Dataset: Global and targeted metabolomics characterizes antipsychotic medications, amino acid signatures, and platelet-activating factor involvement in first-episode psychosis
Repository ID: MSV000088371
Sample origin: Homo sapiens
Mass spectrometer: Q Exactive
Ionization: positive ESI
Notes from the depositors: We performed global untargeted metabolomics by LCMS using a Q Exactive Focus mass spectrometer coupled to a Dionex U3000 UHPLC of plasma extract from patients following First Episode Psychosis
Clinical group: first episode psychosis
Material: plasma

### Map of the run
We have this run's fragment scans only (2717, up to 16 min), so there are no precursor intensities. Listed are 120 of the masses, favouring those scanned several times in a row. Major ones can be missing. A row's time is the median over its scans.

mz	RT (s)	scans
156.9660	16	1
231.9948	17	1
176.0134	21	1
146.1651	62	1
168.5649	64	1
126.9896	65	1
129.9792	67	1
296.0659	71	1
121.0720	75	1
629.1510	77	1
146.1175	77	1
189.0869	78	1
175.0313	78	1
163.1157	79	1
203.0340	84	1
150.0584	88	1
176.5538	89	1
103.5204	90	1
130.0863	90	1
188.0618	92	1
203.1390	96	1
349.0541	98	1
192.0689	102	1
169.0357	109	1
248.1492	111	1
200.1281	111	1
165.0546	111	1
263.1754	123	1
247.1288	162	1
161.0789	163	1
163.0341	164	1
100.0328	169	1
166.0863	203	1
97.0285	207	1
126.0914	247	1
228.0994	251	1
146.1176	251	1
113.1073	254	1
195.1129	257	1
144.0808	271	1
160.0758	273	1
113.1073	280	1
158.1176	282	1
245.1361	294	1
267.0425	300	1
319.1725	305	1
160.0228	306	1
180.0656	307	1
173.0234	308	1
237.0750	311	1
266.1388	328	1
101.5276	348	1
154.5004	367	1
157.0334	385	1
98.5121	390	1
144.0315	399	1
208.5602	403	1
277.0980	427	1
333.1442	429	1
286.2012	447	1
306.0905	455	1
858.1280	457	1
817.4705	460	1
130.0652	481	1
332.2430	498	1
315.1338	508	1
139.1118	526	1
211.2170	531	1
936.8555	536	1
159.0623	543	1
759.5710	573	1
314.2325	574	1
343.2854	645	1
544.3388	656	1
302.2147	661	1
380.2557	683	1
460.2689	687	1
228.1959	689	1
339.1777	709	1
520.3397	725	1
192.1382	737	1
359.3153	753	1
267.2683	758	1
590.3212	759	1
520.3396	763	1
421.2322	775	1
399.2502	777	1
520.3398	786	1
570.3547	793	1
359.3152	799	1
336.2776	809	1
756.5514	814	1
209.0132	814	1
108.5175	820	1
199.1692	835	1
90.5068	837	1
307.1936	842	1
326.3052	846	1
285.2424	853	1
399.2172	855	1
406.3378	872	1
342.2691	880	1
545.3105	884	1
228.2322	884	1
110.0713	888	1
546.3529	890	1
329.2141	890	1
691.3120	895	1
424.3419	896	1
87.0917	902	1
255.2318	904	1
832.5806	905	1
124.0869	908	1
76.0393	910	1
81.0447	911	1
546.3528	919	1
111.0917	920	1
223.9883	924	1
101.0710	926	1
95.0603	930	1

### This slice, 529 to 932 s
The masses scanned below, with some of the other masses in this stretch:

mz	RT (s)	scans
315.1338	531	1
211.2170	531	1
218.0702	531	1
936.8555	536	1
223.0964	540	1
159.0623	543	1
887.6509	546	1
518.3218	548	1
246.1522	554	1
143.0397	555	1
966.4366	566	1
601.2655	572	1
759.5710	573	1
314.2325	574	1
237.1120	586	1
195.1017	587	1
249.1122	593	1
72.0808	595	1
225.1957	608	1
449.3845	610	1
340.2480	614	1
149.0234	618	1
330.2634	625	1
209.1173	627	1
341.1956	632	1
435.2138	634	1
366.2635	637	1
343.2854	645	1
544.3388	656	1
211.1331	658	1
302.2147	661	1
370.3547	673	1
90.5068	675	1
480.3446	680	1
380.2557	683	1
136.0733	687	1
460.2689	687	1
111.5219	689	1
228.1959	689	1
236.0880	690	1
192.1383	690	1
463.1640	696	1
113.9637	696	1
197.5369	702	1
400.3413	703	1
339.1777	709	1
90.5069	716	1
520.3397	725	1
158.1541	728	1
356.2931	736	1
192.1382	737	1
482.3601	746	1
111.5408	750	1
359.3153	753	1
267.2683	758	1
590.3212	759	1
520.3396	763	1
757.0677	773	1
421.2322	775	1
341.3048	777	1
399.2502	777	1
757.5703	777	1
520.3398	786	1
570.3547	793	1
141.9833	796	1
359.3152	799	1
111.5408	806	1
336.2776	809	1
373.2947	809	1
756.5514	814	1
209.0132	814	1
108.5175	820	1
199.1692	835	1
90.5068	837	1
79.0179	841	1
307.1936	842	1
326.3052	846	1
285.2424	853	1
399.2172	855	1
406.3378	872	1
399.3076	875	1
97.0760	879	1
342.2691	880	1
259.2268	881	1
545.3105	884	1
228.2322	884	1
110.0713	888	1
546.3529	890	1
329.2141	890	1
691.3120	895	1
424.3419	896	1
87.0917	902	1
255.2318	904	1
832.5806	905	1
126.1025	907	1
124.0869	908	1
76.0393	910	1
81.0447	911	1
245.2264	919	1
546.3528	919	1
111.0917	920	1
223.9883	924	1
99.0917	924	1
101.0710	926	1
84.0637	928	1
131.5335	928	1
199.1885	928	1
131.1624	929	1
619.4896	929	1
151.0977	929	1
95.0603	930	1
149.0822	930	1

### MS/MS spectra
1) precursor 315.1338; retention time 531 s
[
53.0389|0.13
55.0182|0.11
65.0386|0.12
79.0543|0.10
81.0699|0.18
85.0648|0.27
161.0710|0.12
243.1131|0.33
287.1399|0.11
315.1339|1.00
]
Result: Composition C17H19N2O4+; not identified further. Confidence 0.98.

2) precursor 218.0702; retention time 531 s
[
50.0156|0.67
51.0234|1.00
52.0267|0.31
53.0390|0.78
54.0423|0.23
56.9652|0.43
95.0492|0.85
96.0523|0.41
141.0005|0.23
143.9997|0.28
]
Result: Fragments with one fitting formula: 95.0492 C6H7O+, 53.0390 C4H5+, 51.0234 C4H3+.

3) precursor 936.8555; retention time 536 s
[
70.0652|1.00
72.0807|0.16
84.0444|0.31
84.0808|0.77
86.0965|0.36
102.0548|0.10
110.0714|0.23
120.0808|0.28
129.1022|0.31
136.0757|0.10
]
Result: Fragments with one fitting formula: 129.1022 C6H13N2O+, 86.0965 C5H12N+, 84.0808 C5H10N+, 84.0444 C4H6NO+, 70.0652 C4H8N+. Commonly read as 86.0965 (leucine or isoleucine immonium), 84.0808 (lysine or pipecolate immonium), 84.0444 (glutamate or glutamine fragment), though other structures fit.

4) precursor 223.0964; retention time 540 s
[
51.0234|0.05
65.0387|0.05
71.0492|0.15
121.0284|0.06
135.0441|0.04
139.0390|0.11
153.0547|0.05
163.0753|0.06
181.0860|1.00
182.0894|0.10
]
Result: Composition C12H15O4+; not identified further. Confidence 1.00. Likely class: Fatty Acyls.

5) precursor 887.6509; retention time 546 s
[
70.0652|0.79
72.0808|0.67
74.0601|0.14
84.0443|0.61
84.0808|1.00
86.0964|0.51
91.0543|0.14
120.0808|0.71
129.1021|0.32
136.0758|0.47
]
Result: Fragments with one fitting formula: 120.0808 C8H10N+, 84.0808 C5H10N+, 84.0443 C4H6NO+, 72.0808 C4H10N+, 70.0652 C4H8N+. Commonly read as 120.0808 (phenylalanine immonium), 84.0808 (lysine or pipecolate immonium), 84.0443 (glutamate or glutamine fragment), though other structures fit.

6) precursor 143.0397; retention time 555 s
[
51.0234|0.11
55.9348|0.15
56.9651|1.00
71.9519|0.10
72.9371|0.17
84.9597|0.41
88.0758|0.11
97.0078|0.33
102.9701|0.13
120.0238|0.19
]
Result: No confident match or formula.

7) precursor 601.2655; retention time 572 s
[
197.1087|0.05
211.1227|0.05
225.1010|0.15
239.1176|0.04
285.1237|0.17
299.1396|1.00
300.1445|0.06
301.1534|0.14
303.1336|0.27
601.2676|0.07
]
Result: Composition C33H37N4O7+; not identified further. Confidence 0.95. Likely class: Tetrapyrroles and derivatives.

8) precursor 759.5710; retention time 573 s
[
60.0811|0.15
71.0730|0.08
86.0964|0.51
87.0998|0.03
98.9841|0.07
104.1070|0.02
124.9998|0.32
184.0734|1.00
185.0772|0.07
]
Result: Fragments with one fitting formula: 86.0964 C5H12N+, 60.0811 C3H10N+.

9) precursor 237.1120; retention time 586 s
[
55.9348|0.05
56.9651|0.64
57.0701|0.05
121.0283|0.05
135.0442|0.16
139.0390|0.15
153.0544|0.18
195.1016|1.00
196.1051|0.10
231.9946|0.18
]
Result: Precursor loses C2H2O to 195.1016. C13H17O4+; most likely C13H16O4 as [M+H]+. No structure assigned. Confidence 0.79.

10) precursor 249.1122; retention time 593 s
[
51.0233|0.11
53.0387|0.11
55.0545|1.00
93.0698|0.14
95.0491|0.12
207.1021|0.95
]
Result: Ion formula probably C14H17O4+. Confidence 0.90.
Possible structures for C14H16O4 [M+H]+ (probability):
- 16% CC(C)CC1CC(=O)Oc2cc3c(cc21)OCO3
- 84% something else

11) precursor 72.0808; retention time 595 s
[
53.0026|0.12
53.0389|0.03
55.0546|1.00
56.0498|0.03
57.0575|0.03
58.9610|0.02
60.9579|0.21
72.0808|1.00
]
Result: Precursor loses NH3 to 55.0546. Composition C4H10N+; not identified further. Confidence 1.00.

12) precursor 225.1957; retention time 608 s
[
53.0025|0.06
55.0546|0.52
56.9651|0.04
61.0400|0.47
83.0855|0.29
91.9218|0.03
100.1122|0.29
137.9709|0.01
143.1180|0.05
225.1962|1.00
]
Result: Dicyclohexylurea, C13H24N2O, [M+H]+, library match (level 2). SMILES O=C(NC1CCCCC1)NC1CCCCC1 Isomers are not excluded. Compound class: Organic acids and derivatives / Organic carbonic acids and derivatives.

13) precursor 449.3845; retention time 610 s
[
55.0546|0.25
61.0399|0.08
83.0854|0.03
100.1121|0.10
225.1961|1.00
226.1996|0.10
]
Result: Comes out with scan 12, and the two masses fit one molecule, C13H24N2O, as [M+H]+ there and [2M+H]+ here. That would make the ion C26H49N4O2+.

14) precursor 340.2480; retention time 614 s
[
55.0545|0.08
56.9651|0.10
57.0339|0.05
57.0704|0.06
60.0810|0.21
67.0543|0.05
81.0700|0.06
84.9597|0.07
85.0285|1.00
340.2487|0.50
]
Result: Composition C19H34NO4+; not identified further. Confidence 1.00. Likely class: Fatty Acyls.

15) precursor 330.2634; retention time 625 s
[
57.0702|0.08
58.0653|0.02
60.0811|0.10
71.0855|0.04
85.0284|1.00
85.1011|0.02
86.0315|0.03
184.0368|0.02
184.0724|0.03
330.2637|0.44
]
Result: Composition C18H36NO4+; not identified further. Confidence 1.00. Likely class: Fatty Acyls.

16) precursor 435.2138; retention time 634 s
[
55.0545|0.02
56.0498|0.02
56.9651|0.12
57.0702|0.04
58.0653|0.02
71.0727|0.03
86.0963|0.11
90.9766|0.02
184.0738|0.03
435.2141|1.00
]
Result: Fragments with one fitting formula: 86.0963 C5H12N+, 58.0653 C3H8N+, 57.0702 C4H9+, 56.0498 C3H6N+, 55.0545 C4H7+.

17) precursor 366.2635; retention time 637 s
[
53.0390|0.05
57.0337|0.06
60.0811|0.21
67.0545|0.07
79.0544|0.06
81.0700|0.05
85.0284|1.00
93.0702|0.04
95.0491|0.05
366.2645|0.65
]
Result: Composition C21H36NO4+; not identified further. Confidence 0.97. Likely class: Fatty Acyls.

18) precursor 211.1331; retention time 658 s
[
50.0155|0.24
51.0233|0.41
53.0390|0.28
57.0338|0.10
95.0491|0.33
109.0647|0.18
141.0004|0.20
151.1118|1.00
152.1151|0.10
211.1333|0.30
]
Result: Composition C12H19O3+; not identified further. Confidence 0.99.

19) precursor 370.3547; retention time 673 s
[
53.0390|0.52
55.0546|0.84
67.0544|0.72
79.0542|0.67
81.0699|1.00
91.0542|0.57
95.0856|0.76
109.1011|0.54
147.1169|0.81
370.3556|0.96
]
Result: Fragments with one fitting formula: 147.1169 C11H15+, 95.0856 C7H11+, 81.0699 C6H9+, 67.0544 C5H7+, 55.0546 C4H7+.

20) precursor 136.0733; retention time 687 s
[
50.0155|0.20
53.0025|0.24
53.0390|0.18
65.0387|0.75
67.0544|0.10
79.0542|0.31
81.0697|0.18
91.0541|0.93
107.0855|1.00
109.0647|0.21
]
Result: Composition C6H11NNaO+; not identified further. Another ion of the same compound would help confirm this.

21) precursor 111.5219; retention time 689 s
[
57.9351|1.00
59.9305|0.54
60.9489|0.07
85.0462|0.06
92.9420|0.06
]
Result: Reads as inorganic or metal-containing ion. Confidence 0.65.

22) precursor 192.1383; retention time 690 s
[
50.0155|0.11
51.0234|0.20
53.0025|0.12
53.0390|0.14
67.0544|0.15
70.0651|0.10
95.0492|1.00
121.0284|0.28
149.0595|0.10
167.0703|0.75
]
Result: Composition C12H18NO+; not identified further. Confidence 0.93.

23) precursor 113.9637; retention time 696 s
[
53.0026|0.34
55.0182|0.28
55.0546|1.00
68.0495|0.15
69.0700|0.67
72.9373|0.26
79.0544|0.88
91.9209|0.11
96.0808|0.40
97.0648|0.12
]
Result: Reads as iron adduct ion (FeC2H4NO+). Confidence 0.93.

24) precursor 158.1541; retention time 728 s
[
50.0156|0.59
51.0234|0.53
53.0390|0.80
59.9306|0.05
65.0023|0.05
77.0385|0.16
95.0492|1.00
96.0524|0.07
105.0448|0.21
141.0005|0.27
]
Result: No confident match or formula.

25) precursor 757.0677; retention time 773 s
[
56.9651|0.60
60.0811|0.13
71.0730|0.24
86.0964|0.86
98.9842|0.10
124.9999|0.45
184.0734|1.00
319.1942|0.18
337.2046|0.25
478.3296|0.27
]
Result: Fragments with one fitting formula: 86.0964 C5H12N+, 60.0811 C3H10N+.

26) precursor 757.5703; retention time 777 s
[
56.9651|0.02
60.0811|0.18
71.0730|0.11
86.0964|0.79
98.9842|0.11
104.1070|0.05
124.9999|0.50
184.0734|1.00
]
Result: Fragments with one fitting formula: 104.1070 C5H14NO+, 86.0964 C5H12N+, 60.0811 C3H10N+. Ranked ion formulas (unconfirmed): C38H82N2O10P+, score 0.10.

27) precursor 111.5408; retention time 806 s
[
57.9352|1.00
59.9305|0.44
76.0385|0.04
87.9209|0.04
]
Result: Reads as inorganic or metal-containing ion. Confidence 0.65.

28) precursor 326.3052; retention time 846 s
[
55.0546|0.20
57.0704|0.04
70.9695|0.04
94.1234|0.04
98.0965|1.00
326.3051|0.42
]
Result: C20H40NO2+; most likely C20H39NO2 as [M+H]+. No structure assigned. Confidence 0.77.
Possible structures for C20H36O2 [M+NH4]+ (probability):
- 11% Sclareol, C=CC(C)(O)CCC1C(C)(O)CCC2C(C)(C)CCCC21C
- 89% something else

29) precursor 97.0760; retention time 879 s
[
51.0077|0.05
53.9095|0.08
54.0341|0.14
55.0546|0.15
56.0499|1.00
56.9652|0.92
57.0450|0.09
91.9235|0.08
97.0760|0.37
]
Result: Ion formula probably C5H9N2+. Confidence 0.59.

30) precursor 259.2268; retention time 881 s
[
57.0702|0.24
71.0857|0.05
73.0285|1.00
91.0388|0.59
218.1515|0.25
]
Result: Tentatively dodecyl 3-hydroxypropanoate, CCCCCCCCCCCCOC(=O)CCO or a related isomer (C15H30O3, [M+H]+). Confidence 0.64.

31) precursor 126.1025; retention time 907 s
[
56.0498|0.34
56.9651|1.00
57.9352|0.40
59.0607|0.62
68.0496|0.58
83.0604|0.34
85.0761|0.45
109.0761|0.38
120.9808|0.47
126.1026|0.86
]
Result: Precursor loses NH3 to 109.0761. Composition C6H12N3+; not identified further. Confidence 1.00.

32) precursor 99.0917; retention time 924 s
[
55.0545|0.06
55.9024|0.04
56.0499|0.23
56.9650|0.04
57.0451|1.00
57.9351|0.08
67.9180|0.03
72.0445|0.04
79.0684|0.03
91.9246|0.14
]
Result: Precursor loses C3H6 to 57.0451. C5H11N2+; most likely C5H10N2 as [M+H]+. No structure assigned. Confidence 0.79.

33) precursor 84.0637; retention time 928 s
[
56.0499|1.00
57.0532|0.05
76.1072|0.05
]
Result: [M+H]+ of C4H6N2; best candidate, uncertain: Fomepizole, Cc1cn[nH]c1. What was isolated is the M+1 isotope of that ion. Confidence 0.60.

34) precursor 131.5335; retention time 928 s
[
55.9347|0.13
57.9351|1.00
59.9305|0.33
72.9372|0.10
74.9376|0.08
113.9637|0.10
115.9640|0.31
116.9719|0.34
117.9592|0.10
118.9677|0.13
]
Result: Reads as inorganic or metal-containing ion. Confidence 0.80.

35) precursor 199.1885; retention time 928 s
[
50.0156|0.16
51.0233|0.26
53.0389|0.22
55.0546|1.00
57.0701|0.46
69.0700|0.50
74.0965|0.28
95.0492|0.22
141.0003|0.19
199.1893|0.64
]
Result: C12H24NO+; most likely C12H23NO as [M+H]+. No structure assigned. What was isolated is the M+1 isotope of that ion. Confidence 0.92.

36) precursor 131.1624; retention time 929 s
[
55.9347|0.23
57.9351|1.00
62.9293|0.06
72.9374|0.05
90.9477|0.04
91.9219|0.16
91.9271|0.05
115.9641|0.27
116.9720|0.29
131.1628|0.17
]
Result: Reads as inorganic or metal-containing ion. Confidence 0.80.

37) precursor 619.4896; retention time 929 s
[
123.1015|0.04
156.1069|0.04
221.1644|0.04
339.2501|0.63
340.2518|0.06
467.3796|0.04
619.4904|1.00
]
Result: Ion formula probably C36H68NaO6+. This scan alone may not settle the call. Confidence 0.80.

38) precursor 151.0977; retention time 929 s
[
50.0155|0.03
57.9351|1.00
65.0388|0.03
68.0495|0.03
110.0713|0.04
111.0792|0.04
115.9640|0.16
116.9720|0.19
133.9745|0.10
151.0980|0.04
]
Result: Ion formula probably C7H11N4+. The call may need more than this one scan. Some main peaks are unassigned, so the spectrum may be mixed.

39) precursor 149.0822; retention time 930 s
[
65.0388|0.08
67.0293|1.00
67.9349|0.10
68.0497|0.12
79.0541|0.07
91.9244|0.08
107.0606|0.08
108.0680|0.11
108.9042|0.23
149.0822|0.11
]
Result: C7H9N4+; most likely C7H8N4 as [M+H]+. No structure assigned. Confidence 0.88.
Possible structures for C7H8N4 [M+H]+ (probability):
- 39% (2,6-dimethylpyrimidin-4-yl)cyanamide, Cc1cc(NC#N)nc(C)n1
- 28% (4,6-Dimethylpyrimidin-2-yl)cyanamide, Cc1cc(C)nc(NC#N)n1
- 6% 5,7-dimethyl-[1,2,4]triazolo[1,5-a]pyrimidine, Cc1cc(C)n2ncnc2n1
- 27% something else

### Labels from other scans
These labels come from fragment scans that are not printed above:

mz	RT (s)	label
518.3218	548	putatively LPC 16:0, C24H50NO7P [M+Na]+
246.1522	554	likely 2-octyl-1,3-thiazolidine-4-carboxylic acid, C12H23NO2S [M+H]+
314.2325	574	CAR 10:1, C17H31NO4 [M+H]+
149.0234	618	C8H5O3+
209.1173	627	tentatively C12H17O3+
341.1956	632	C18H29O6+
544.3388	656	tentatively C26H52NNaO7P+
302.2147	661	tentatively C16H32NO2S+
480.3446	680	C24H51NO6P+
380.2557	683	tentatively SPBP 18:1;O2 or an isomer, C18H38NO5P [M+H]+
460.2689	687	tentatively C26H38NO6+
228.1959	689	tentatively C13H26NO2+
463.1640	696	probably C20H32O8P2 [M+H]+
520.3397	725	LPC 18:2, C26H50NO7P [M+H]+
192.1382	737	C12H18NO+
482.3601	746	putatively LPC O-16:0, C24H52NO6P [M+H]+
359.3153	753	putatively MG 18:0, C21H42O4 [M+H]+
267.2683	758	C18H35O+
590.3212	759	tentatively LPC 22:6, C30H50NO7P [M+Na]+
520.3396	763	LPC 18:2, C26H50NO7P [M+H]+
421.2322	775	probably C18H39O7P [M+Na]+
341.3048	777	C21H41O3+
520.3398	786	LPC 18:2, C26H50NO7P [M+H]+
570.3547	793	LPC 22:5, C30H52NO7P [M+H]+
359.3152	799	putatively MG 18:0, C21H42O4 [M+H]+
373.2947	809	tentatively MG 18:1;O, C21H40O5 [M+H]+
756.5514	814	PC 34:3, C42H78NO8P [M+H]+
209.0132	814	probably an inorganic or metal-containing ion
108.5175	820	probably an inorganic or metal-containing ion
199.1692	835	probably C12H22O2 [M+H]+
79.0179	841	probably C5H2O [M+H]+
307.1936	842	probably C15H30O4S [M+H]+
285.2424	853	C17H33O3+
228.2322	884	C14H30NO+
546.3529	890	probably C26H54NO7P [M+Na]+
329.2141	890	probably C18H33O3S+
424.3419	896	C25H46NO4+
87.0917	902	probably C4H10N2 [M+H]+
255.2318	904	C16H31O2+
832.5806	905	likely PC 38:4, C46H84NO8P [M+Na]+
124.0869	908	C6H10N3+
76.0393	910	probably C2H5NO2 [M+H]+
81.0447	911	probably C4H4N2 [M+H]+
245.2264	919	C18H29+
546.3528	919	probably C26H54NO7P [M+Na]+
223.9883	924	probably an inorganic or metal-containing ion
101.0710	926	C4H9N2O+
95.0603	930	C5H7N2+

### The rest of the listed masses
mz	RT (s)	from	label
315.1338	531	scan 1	C17H19N2O4+
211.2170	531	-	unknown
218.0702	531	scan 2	unknown
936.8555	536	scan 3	unknown
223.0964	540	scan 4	C12H15O4+
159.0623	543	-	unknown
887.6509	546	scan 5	unknown
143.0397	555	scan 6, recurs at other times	unknown (perhaps background, or a peak's tail)
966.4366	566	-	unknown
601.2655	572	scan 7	C33H37N4O7+
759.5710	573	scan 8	unknown
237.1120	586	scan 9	probably C13H16O4 [M+H]+
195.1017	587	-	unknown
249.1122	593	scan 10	tentatively C14H17O4+
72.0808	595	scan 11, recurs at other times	C4H10N+ (perhaps background, or a peak's tail)
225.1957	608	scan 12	putatively Dicyclohexylurea, C13H24N2O [M+H]+, usually a lab contaminant
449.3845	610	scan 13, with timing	probably [2M+H]+ of the molecule that gives 225.1957 (putatively Dicyclohexylurea), usually a lab contaminant
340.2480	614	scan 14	C19H34NO4+
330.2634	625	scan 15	C18H36NO4+
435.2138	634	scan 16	unknown
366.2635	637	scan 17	C21H36NO4+
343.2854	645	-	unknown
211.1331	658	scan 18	C12H19O3+
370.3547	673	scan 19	unknown
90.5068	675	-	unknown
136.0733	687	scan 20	probably C6H11NNaO+
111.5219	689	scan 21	probably an inorganic or metal-containing ion
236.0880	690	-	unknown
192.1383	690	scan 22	C12H18NO+
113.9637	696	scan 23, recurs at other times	probably an iron adduct ion (perhaps background, or a peak's tail)
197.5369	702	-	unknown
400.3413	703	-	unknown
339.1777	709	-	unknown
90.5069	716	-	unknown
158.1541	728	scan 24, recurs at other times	unknown (perhaps background, or a peak's tail)
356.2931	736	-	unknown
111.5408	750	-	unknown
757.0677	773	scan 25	unknown
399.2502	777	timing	probably [M+H]+ of the molecule that gives 421.2322 (C18H39O7P)
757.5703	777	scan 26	unknown
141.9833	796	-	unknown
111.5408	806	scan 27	probably an inorganic or metal-containing ion
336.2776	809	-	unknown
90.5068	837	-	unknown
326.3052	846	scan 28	probably C20H39NO2 [M+H]+
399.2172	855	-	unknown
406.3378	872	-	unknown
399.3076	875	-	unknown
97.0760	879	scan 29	tentatively C5H9N2+
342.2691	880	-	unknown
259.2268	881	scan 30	tentatively dodecyl 3-hydroxypropanoate or an isomer, C15H30O3 [M+H]+
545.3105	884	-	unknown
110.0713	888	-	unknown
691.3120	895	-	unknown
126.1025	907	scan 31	C6H12N3+
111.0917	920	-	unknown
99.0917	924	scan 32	probably C5H10N2 [M+H]+
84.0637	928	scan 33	perhaps an isotope peak of C4H7N2+
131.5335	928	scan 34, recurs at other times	probably an inorganic or metal-containing ion (perhaps background, or a peak's tail)
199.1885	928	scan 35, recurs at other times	perhaps an isotope peak of C12H24NO+ (perhaps background, or a peak's tail)
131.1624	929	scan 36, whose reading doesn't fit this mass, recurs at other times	unknown (perhaps background, or a peak's tail)
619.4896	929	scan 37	tentatively C36H68NaO6+
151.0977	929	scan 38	tentatively C7H11N4+ (the spectrum may be mixed)
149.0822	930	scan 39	probably C7H8N4 [M+H]+

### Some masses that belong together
- At 608 s, 2 masses probably come from one molecule, putatively Dicyclohexylurea (C13H24N2O), usually a lab contaminant: 225.1957 [M+H]+ and 449.3845 [2M+H]+.
- At 775 s, 2 masses probably come from one molecule, C18H39O7P: 421.2322 [M+Na]+ and 399.2502 [M+H]+.